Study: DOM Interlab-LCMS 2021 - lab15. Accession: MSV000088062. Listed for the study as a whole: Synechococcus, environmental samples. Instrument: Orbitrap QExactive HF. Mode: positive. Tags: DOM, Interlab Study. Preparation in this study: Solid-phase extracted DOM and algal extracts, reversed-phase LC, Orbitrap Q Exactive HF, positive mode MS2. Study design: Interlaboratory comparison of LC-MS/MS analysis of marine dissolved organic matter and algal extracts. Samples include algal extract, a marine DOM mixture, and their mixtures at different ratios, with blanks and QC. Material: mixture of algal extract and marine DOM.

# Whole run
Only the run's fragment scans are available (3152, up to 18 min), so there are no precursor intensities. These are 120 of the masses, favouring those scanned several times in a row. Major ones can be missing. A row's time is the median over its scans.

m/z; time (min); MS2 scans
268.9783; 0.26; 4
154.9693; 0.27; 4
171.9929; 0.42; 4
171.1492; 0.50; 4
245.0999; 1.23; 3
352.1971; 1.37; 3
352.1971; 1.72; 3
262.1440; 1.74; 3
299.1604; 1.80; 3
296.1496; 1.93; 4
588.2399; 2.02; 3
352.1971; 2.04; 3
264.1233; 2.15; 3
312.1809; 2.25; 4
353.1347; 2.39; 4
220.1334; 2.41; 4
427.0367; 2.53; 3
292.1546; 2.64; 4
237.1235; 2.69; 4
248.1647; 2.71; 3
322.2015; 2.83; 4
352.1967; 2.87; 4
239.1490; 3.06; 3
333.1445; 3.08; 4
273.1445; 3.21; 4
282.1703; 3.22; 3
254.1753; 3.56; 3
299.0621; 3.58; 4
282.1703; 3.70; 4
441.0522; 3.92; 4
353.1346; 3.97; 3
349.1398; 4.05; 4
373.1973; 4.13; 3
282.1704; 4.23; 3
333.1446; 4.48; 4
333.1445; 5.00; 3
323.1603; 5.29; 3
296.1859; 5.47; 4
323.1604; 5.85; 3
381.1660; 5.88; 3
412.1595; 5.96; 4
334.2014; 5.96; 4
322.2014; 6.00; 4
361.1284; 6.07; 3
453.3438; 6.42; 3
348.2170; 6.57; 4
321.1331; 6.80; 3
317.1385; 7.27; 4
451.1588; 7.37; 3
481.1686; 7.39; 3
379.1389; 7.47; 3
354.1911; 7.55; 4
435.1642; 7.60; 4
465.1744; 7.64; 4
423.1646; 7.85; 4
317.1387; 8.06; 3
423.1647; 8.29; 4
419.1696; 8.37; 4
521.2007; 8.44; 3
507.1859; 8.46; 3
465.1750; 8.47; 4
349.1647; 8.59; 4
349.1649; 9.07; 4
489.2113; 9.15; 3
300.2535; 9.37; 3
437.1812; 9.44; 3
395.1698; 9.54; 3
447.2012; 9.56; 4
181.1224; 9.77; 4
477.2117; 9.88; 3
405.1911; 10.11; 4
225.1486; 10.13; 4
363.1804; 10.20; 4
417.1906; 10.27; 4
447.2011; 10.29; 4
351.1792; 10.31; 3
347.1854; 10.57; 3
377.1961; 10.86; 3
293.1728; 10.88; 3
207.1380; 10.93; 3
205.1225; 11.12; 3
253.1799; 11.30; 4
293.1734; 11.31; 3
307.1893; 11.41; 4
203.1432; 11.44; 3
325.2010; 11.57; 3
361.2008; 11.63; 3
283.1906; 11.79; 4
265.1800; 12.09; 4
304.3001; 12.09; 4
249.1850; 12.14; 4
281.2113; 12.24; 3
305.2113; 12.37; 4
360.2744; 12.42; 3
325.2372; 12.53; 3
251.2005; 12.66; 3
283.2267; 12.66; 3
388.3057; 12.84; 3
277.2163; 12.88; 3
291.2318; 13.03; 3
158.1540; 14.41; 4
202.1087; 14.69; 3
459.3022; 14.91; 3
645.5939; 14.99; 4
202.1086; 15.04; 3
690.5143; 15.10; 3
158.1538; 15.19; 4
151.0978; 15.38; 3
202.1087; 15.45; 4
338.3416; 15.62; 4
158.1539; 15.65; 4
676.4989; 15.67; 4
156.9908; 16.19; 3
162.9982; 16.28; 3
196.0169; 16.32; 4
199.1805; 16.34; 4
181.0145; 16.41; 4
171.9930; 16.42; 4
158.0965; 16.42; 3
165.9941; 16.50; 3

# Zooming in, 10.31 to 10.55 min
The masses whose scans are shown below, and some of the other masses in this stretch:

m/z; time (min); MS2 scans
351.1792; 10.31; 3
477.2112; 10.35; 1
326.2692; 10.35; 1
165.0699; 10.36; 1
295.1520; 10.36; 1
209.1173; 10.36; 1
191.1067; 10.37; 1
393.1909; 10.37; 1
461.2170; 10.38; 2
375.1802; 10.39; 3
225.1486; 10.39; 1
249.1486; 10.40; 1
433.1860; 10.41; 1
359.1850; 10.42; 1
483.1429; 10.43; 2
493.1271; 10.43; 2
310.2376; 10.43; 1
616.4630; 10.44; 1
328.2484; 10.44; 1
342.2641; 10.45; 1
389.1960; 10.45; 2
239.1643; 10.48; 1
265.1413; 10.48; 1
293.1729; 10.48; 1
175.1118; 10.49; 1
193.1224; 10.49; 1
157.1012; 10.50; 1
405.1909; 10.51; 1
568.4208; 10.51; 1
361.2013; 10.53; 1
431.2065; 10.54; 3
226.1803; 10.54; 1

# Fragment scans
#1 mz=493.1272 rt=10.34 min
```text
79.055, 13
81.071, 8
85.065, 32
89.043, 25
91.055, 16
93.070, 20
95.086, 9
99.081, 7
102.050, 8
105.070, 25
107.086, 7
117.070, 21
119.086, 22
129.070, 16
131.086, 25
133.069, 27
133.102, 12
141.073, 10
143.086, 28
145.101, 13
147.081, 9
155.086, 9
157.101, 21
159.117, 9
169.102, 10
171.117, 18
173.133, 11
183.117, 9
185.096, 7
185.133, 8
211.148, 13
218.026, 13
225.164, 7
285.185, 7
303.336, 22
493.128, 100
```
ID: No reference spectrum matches. Ranked ion formulas (unconfirmed): C22H25N2O9S+, score 0.21. Low-mass fragments fit 173.133 C13H17+, 169.102 C13H13+, 159.117 C12H15+, 157.101 C12H13+, 155.086 C12H11+, 145.101 C11H13+, 143.086 C11H11+, 133.102 C10H13+, 131.086 C10H11+, 129.070 C10H9+, 119.086 C9H11+, 117.070 C9H9+, 107.086 C8H11+, 105.070 C8H9+, 99.081 C6H11O+, 93.070 C7H9+, 85.065 C5H9O+.

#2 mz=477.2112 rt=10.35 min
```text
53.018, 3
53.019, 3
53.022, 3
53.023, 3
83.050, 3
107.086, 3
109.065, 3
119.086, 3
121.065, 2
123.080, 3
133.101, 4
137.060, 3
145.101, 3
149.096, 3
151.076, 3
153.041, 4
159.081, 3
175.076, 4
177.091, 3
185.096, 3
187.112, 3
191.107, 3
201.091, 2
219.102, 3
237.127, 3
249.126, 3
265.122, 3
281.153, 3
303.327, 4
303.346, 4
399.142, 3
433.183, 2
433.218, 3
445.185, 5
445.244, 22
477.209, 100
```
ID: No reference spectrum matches. No formula scored well. Mass differences fit CH4O to 445.185. Low-mass fragments fit 159.081 C11H11O+, 151.076 C9H11O2+, 149.096 C10H13O+, 145.101 C11H13+, 133.101 C10H13+, 123.080 C8H11O+, 121.065 C8H9O+, 119.086 C9H11+, 109.065 C7H9O+, 107.086 C8H11+, 83.050 C5H7O+.

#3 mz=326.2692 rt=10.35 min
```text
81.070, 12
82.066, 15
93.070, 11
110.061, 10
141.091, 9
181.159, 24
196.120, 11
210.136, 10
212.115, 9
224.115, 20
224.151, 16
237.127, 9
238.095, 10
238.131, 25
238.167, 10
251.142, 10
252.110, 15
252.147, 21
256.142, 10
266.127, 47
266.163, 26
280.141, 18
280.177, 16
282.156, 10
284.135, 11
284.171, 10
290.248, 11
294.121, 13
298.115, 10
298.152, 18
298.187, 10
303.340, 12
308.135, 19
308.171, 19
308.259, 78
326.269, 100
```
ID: Ion C19H36NO3+, likely [M+H]+ of C19H35NO3; structure open.

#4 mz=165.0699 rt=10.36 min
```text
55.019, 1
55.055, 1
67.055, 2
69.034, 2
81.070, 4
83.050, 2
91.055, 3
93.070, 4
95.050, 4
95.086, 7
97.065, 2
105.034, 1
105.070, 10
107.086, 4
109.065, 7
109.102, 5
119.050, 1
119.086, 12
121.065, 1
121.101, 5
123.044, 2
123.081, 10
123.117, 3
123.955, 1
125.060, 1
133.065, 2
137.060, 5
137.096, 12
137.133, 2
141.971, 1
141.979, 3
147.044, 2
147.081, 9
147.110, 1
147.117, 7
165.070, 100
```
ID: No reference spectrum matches. No formula scored well. Low-mass fragments fit 91.055 C7H7+. Possible markers: 91.055 (benzyl or tropylium).

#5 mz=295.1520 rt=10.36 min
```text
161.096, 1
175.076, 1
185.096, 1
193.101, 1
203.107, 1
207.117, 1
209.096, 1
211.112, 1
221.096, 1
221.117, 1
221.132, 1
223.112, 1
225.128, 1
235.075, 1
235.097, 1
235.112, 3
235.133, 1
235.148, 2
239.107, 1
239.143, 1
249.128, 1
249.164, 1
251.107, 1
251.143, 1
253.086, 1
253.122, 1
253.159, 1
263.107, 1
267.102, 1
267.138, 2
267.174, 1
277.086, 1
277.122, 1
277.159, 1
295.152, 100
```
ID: Reads as calcium adduct ion (CaC14H27N2S+).

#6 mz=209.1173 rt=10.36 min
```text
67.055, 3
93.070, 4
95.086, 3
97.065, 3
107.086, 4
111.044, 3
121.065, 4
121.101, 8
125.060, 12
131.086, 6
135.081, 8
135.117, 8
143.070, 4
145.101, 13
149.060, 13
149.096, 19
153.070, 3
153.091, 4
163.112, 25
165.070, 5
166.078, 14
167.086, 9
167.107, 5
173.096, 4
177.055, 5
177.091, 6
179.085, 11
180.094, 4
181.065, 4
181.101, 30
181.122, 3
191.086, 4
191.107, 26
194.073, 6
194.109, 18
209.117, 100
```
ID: Composition C12H17O3+; not identified further.
Peak assignments:
- 67.055: C5H7+ (C7H10O3 lost)
- 93.070: C7H9+ (C5H8O3 lost)
- 95.086: C7H11+ (C5H6O3 lost)
- 97.065: C6H9O+ (C6H8O2 lost)
- 107.086: C8H11+ (C4H6O3 lost)
- 111.044: C6H7O2+ (C6H10O lost)
- 121.065: C8H9O+ (C4H8O2 lost)
- 121.101: C9H13+ (C3H4O3 lost)
- 125.060: C7H9O2+ (C5H8O lost)
- 131.086: C10H11+ (C2H6O3 lost)
- 135.081: C9H11O+ (C3H6O2 lost)
- 135.117: C10H15+ (C2H2O3 lost)
- 143.070: C7H11O3+ (C5H6 lost)
- 145.101: C11H13+ (CH2O2 + H2O lost)
- 149.060: C9H9O2+ (C3H8O lost)
- 149.096: C10H13O+ (C2H4O2 lost)
- 153.091: C9H13O2+ (C3H4O lost)
- 163.112: C11H15O+ (CH2O2 lost)
- 167.107: C10H15O2+ (C2H2O lost)
- 173.096: C12H13O+ (2 H2O lost)
- 177.091: C11H13O2+ (CH4O lost)
- 191.107: C12H15O2+ (H2O lost)
- 209.117: precursor

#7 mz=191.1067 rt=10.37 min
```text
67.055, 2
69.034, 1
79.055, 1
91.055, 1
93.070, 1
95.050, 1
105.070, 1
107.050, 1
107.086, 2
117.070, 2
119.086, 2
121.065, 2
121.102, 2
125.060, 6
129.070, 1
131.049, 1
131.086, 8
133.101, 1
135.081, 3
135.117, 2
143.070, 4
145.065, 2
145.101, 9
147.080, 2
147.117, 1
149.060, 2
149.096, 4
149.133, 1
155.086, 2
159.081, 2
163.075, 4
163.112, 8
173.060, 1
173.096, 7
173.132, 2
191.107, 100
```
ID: Composition C12H15O2+; not identified further.
Peak assignments:
- 67.055: C5H7+ (C7H8O2 lost)
- 69.034: C4H5O+ (C8H10O lost)
- 79.055: C6H7+ (C6H8O2 lost)
- 91.055: C7H7+ (C5H8O2 lost)
- 93.070: C7H9+ (C5H6O2 lost)
- 95.050: C6H7O+ (C6H8O lost)
- 105.070: C8H9+ (C4H6O2 lost)
- 107.050: C7H7O+ (C5H8O lost)
- 107.086: C8H11+ (C4H4O2 lost)
- 117.070: C9H9+ (C3H6O2 lost)
- 119.086: C9H11+ (C3H4O2 lost)
- 121.065: C8H9O+ (C4H6O lost)
- 121.102: C9H13+ (C3H2O2 lost)
- 125.060: C7H9O2+ (C5H6 lost)
- 129.070: C10H9+ (C2H6O2 lost)
- 131.049: C9H7O+ (C3H8O lost)
- 131.086: C10H11+ (C2H4O2 lost)
- 133.101: C10H13+ (C2H2O2 lost)
- 135.081: C9H11O+ (C3H4O lost)
- 135.117: C10H15+ (C2O2 lost)
- 145.065: C10H9O+ (C2H6O lost)
- 145.101: C11H13+ (CH2O2 lost)
- 147.080: C10H11O+ (C2H4O lost)
- 147.117: C11H15+ (CO2 lost)
- 149.060: C9H9O2+ (C3H6 lost)
- 149.096: C10H13O+ (C2H2O lost)
- 155.086: C12H11+ (2 H2O lost)
- 159.081: C11H11O+ (CH4O lost)
- 163.075: C10H11O2+ (C2H4 lost)
- 163.112: C11H15O+ (CO lost)
- 173.096: C12H13O+ (H2O lost)
- 191.107: precursor

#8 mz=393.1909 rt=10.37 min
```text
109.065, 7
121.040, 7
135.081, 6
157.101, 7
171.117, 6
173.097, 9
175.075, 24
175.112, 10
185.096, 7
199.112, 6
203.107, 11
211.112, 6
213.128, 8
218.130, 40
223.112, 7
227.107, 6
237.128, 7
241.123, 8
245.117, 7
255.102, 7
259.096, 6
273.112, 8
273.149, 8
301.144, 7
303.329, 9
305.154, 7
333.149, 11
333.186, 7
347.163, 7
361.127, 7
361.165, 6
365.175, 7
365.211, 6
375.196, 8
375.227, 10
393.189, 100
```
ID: Tentative composition C21H29O7+.
Peak assignments:
- 109.065: C7H9O+
- 135.081: C9H11O+
- 157.101: C12H13+
- 171.117: C13H15+
- 173.097: C12H13O+
- 175.075: C11H11O2+
- 175.112: C12H15O+
- 185.096: C13H13O+
- 199.112: C14H15O+ (C7H14O6 lost)
- 203.107: C13H15O2+ (C8H14O5 lost)
- 211.112: C15H15O+ (C6H14O6 lost)
- 213.128: C15H17O+ (C6H12O6 lost)
- 218.130: C14H18O2+•
- 227.107: C15H15O2+ (C6H14O5 lost)
- 241.123: C16H17O2+ (C5H12O5 lost)
- 245.117: C15H17O3+ (C6H12O4 lost)
- 259.096: C15H15O4+ (C6H14O3 lost)
- 273.112: C16H17O4+ (C5H12O3 lost)
- 273.149: C17H21O3+ (C4H8O4 lost)
- 301.144: C18H21O4+ (C3H8O3 lost)
- 361.165: C20H25O6+ (CH4O lost)
- 393.189: precursor
Candidates for C21H28O7 [M+H]+, with the chance of each:
- CCOC(=O)C1C(=O)CC(C)(O)C(C(=O)OCC)C1c1ccc(OCC)cc1 15%
- Viguiestenin, C=C1C(=O)OC2C=C(C)C(OC(C)=O)CC3OC3(C)CC(OC(=O)C(C)C)C12 5%
- not listed 80%

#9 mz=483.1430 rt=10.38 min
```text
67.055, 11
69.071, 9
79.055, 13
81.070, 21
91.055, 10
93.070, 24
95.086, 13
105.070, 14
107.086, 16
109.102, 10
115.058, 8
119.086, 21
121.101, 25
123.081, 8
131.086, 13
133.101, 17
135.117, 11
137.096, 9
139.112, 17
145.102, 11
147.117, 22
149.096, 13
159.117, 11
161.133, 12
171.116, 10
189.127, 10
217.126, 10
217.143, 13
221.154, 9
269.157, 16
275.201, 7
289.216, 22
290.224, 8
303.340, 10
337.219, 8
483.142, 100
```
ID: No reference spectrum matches. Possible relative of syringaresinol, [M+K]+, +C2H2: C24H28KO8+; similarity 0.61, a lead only. Ranked ion formulas (unconfirmed): C24H24ClN4O5+, score 0.11. Low-mass fragments fit 161.133 C12H17+, 159.117 C12H15+, 149.096 C10H13O+, 147.117 C11H15+, 145.102 C11H13+, 139.112 C9H15O+, 137.096 C9H13O+, 135.117 C10H15+, 133.101 C10H13+, 131.086 C10H11+, 123.081 C8H11O+, 121.101 C9H13+, 119.086 C9H11+, 109.102 C8H13+, 107.086 C8H11+, 105.070 C8H9+, 95.086 C7H11+, 93.070 C7H9+, 91.055 C7H7+, 81.070 C6H9+, 79.055 C6H7+, 69.071 C5H9+. Possible markers: 91.055 (benzyl or tropylium).

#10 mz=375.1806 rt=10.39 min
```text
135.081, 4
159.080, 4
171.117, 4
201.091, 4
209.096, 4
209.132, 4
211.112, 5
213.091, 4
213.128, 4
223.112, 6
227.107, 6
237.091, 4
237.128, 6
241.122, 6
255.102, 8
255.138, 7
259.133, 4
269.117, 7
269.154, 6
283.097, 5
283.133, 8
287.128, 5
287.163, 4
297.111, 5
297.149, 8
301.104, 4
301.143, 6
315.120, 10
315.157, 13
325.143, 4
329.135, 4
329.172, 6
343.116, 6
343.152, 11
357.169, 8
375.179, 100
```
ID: Ion C21H27O6+, likely [M+H]+ of C21H26O6; structure open.
Peak assignments:
- 135.081: C9H11O+
- 159.080: C11H11O+
- 171.117: C13H15+
- 201.091: C13H13O2+ (C8H14O4 lost)
- 209.096: C15H13O+ (C6H14O5 lost)
- 209.132: C16H17+ (C5H10O6 lost)
- 211.112: C15H15O+ (C6H12O5 lost)
- 213.091: C14H13O2+ (C7H14O4 lost)
- 213.128: C15H17O+ (C6H10O5 lost)
- 223.112: C16H15O+ (C5H12O5 lost)
- 227.107: C15H15O2+ (C6H12O4 lost)
- 237.128: C17H17O+ (C4H10O5 lost)
- 241.122: C16H17O2+ (C5H10O4 lost)
- 255.102: C16H15O3+ (C5H12O3 lost)
- 255.138: C17H19O2+ (C4H8O4 lost)
- 259.133: C16H19O3+ (C5H8O3 lost)
- 269.117: C17H17O3+ (C4H10O3 lost)
- 269.154: C18H21O2+ (C3H6O4 lost)
- 283.133: C18H19O3+ (C3H8O3 lost)
- 287.128: C17H19O4+ (C4H8O2 lost)
- 297.149: C19H21O3+ (C2H6O3 lost)
- 325.143: C20H21O4+
- 375.179: precursor

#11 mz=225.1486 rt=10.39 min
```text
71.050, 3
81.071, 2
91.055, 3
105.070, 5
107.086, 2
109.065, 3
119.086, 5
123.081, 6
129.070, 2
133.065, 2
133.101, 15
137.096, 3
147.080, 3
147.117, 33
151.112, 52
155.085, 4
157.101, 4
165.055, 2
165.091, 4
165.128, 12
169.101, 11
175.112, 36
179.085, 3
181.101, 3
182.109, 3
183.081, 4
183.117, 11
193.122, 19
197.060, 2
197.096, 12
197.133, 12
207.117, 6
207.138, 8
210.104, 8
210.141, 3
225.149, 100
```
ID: Ion C13H21O3+, likely [M+H]+ of C13H20O3; structure open.
Peak assignments:
- 71.050: C4H7O+ (C9H14O2 lost)
- 81.071: C6H9+ (C7H12O3 lost)
- 91.055: C7H7+ (C6H14O3 lost)
- 105.070: C8H9+ (C5H12O3 lost)
- 107.086: C8H11+ (C5H10O3 lost)
- 109.065: C7H9O+ (C6H12O2 lost)
- 119.086: C9H11+ (C4H10O3 lost)
- 123.081: C8H11O+ (C5H10O2 lost)
- 129.070: C10H9+
- 133.101: C10H13+ (C3H8O3 lost)
- 137.096: C9H13O+ (C4H8O2 lost)
- 147.080: C10H11O+
- 147.117: C11H15+ (C2H6O3 lost)
- 151.112: C10H15O+ (C3H6O2 lost)
- 155.085: C12H11+
- 157.101: C12H13+
- 165.091: C10H13O2+ (C3H8O lost)
- 165.128: C11H17O+ (C2H4O2 lost)
- 175.112: C12H15O+
- 193.122: C12H17O2+ (CH4O lost)
- 207.138: C13H19O2+ (H2O lost)
- 225.149: precursor

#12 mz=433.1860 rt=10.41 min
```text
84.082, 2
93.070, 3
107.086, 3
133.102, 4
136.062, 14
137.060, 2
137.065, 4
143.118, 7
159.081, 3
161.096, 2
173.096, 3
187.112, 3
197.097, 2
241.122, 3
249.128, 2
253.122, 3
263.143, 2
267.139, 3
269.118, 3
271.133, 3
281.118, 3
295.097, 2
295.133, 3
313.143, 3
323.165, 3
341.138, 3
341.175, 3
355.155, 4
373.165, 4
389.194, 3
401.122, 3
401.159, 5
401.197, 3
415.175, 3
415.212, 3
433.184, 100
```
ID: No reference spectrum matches. No formula scored well. Mass differences fit C2H4O2 to 373.165, C6H10O5 to 271.133, C6H12O6 to 253.122. Low-mass fragments fit 143.118 C7H15N2O+, 136.062 C5H6N5+, 133.102 C10H13+, 107.086 C8H11+, 93.070 C7H9+. Possible markers: 136.062 (protonated adenine).

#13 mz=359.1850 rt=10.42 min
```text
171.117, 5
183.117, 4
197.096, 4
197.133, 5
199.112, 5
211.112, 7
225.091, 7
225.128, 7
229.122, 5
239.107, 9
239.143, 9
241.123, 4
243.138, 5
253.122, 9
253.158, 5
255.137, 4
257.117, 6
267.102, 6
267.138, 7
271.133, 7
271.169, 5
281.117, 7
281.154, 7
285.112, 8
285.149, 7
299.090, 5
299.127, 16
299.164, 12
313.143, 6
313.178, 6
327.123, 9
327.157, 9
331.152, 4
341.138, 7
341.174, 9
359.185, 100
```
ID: Composition C21H27O5+; not identified further.
Peak assignments:
- 171.117: C13H15+ (C8H12O5 lost)
- 183.117: C14H15+ (C7H12O5 lost)
- 197.096: C14H13O+ (C7H14O4 lost)
- 197.133: C15H17+ (C6H10O5 lost)
- 199.112: C14H15O+ (C7H12O4 lost)
- 211.112: C15H15O+ (C6H12O4 lost)
- 225.091: C15H13O2+ (C6H14O3 lost)
- 225.128: C16H17O+ (C5H10O4 lost)
- 229.122: C15H17O2+ (C6H10O3 lost)
- 239.107: C16H15O2+ (C5H12O3 lost)
- 239.143: C17H19O+ (C4H8O4 lost)
- 241.123: C16H17O2+ (C5H10O3 lost)
- 243.138: C16H19O2+ (C5H8O3 lost)
- 253.122: C17H17O2+ (C4H10O3 lost)
- 253.158: C18H21O+ (C3H6O4 lost)
- 257.117: C16H17O3+ (C5H10O2 lost)
- 267.138: C18H19O2+ (C3H8O3 lost)
- 271.133: C17H19O3+ (C4H8O2 lost)
- 281.117: C18H17O3+
- 281.154: C19H21O2+ (C2H6O3 lost)
- 285.112: C17H17O4+ (C4H10O lost)
- 285.149: C18H21O3+ (C3H6O2 lost)
- 359.185: precursor

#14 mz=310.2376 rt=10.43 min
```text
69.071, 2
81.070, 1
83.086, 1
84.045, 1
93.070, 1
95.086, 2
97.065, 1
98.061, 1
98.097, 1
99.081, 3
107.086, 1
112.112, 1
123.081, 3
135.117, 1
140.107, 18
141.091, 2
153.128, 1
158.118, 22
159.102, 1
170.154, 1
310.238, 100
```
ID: Composition C18H32NO3+; not identified further.
Peak assignments:
- 69.071: C5H9+
- 81.070: C6H9+
- 84.045: C4H6NO+
- 95.086: C7H11+
- 98.061: C5H8NO+
- 99.081: C6H11O+
- 112.112: C7H14N+ (C11H18O3 lost)
- 123.081: C8H11O+ (C10H21NO2 lost)
- 135.117: C10H15+ (C8H17NO3 lost)
- 140.107: C8H14NO+ (C10H18O2 lost)
- 141.091: C8H13O2+ (C10H19NO lost)
- 158.118: C8H16NO2+ (C10H16O lost)
- 310.238: precursor

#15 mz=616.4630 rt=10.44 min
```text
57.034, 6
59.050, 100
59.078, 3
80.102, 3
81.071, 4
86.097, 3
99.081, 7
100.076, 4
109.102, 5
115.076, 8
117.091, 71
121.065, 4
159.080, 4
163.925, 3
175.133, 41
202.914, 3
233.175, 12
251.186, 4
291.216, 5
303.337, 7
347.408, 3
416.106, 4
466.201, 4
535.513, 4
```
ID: [M+NH4]+ of C30H62O11, probably PPG (10), CC(O)COC(C)COC(C)COC(C)COC(C)COC(C)COC(C)COC(C)COC(C)COC(C)CO. Likely class: Organooxygen compounds.
Peak assignments:
- 57.034: C3H5O+
- 59.050: C3H7O+
- 81.071: C6H9+
- 99.081: C6H11O+
- 109.102: C8H13+
- 115.076: C6H11O2+
- 117.091: C6H13O2+
- 121.065: C8H9O+
- 175.133: C9H19O3+
- 233.175: C12H25O4+
Candidates for C30H62O11 [M+NH4]+, with the chance of each:
- PPG (10), CC(O)COC(C)COC(C)COC(C)COC(C)COC(C)COC(C)COC(C)COC(C)COC(C)CO 79%
- CC(O)COC(C)COC(C)COC(C)COC(C)COCC(C)OCC(C)OCC(C)OCC(C)OCC(C)O 6%
- not listed 15%

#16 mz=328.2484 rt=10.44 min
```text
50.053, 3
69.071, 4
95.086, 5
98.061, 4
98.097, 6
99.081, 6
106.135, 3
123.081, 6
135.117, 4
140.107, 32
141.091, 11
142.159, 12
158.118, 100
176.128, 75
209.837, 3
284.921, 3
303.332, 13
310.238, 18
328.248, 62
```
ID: [M+H]+ of C18H33NO4; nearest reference CC(C)CC1NC(=O)CCCCCCCC(C)OC(=O)CC1O, or a close isomer.
Peak assignments:
- 123.081: C8H11O+
- 135.117: C10H15+ (C8H19NO4 lost)
- 140.107: C8H14NO+ (C10H20O3 lost)
- 158.118: C8H16NO2+ (C10H18O2 lost)
- 176.128: C8H18NO3+ (C10H16O lost)
- 310.238: C18H32NO3+ (H2O lost)
- 328.248: precursor

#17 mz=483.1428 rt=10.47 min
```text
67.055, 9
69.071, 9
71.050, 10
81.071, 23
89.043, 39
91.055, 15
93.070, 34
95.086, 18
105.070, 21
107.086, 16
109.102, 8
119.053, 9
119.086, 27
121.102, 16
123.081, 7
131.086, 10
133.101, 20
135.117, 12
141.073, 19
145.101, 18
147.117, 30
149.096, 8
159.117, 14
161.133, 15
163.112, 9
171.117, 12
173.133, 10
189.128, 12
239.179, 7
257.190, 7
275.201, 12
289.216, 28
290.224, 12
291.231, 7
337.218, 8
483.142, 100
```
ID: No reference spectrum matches. No formula scored well. Low-mass fragments fit 173.133 C13H17+, 171.117 C13H15+, 163.112 C11H15O+, 161.133 C12H17+, 159.117 C12H15+, 149.096 C10H13O+, 147.117 C11H15+, 145.101 C11H13+, 135.117 C10H15+, 133.101 C10H13+, 131.086 C10H11+, 123.081 C8H11O+, 121.102 C9H13+, 119.086 C9H11+, 109.102 C8H13+, 107.086 C8H11+, 105.070 C8H9+, 95.086 C7H11+, 93.070 C7H9+, 91.055 C7H7+, 81.071 C6H9+. Possible markers: 91.055 (benzyl or tropylium).

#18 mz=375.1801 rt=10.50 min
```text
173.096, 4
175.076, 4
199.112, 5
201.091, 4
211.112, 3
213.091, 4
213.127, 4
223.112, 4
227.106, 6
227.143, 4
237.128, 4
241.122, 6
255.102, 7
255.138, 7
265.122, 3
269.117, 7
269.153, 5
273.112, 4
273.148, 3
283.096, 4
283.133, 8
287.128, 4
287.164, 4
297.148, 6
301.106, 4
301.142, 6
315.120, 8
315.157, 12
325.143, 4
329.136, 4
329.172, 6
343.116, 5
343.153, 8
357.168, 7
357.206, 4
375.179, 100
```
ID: Ion C21H27O6+, likely [M+H]+ of C21H26O6; structure open.
Peak assignments:
- 173.096: C12H13O+
- 175.076: C11H11O2+
- 199.112: C14H15O+ (C7H12O5 lost)
- 201.091: C13H13O2+ (C8H14O4 lost)
- 211.112: C15H15O+ (C6H12O5 lost)
- 213.091: C14H13O2+ (C7H14O4 lost)
- 213.127: C15H17O+ (C6H10O5 lost)
- 223.112: C16H15O+ (C5H12O5 lost)
- 227.106: C15H15O2+ (C6H12O4 lost)
- 227.143: C16H19O+ (C5H8O5 lost)
- 237.128: C17H17O+ (C4H10O5 lost)
- 241.122: C16H17O2+ (C5H10O4 lost)
- 255.102: C16H15O3+ (C5H12O3 lost)
- 255.138: C17H19O2+ (C4H8O4 lost)
- 265.122: C18H17O2+
- 269.117: C17H17O3+ (C4H10O3 lost)
- 269.153: C18H21O2+ (C3H6O4 lost)
- 273.112: C16H17O4+ (C5H10O2 lost)
- 283.133: C18H19O3+ (C3H8O3 lost)
- 287.128: C17H19O4+ (C4H8O2 lost)
- 287.164: C18H23O3+ (C3H4O3 lost)
- 297.148: C19H21O3+ (C2H6O3 lost)
- 375.179: precursor

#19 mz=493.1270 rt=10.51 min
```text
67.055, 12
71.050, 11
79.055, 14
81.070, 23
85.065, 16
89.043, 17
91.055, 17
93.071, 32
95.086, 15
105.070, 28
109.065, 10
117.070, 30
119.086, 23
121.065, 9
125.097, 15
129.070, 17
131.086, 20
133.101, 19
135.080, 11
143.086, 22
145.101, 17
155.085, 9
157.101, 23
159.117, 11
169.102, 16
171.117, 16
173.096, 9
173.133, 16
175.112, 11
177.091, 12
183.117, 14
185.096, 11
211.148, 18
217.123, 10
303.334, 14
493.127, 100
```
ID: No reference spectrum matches. Ranked ion formulas (unconfirmed): C22H25N2O9S+, score 0.33; C30H21O7+, score 0.09. Low-mass fragments fit 173.133 C13H17+, 171.117 C13H15+, 169.102 C13H13+, 159.117 C12H15+, 157.101 C12H13+, 155.085 C12H11+, 145.101 C11H13+, 143.086 C11H11+, 135.080 C9H11O+, 133.101 C10H13+, 131.086 C10H11+, 129.070 C10H9+, 125.097 C8H13O+, 121.065 C8H9O+, 119.086 C9H11+, 117.070 C9H9+, 109.065 C7H9O+, 105.070 C8H9+, 95.086 C7H11+, 93.071 C7H9+, 81.070 C6H9+.

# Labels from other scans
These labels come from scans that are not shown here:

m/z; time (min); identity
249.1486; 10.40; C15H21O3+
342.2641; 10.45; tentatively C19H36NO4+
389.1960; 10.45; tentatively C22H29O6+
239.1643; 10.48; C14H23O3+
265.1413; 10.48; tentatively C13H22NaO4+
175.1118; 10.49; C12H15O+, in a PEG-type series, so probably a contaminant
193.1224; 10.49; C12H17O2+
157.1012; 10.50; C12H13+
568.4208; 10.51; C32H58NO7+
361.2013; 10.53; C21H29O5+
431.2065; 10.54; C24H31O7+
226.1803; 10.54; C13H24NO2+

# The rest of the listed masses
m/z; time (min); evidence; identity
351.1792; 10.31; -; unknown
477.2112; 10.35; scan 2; unknown
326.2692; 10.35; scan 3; probably C19H35NO3 [M+H]+
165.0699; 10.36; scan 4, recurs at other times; unknown (perhaps background, or a peak's tail)
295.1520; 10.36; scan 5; probably a calcium adduct ion
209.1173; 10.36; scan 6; C12H17O3+
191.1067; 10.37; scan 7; C12H15O2+
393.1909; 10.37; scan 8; tentatively C21H29O7+
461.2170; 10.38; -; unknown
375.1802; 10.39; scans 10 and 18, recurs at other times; probably C21H26O6 [M+H]+ (perhaps background, or a peak's tail)
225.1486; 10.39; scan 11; probably C13H20O3 [M+H]+
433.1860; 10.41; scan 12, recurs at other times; unknown (perhaps background, or a peak's tail)
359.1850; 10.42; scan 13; C21H27O5+
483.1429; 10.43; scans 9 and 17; unknown
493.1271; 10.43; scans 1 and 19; unknown
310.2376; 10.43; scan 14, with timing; probably [M+H-H2O]+ of the molecule that gives 328.2484 (tentatively CC(C)CC1NC(=O)CCCCCCCC(C)OC(=O)CC1O or an isomer)
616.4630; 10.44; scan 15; likely PPG (10), C30H62O11 [M+NH4]+, usually a lab contaminant
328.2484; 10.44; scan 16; tentatively CC(C)CC1NC(=O)CCCCCCCC(C)OC(=O)CC1O or an isomer, C18H33NO4 [M+H]+
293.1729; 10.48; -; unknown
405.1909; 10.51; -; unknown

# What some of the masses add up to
- At 10.44 min, 2 masses probably come from one molecule, tentatively CC(C)CC1NC(=O)CCCCCCCC(C)OC(=O)CC1O or an isomer (C18H33NO4): 328.2484 [M+H]+ and 310.2376 [M+H-H2O]+.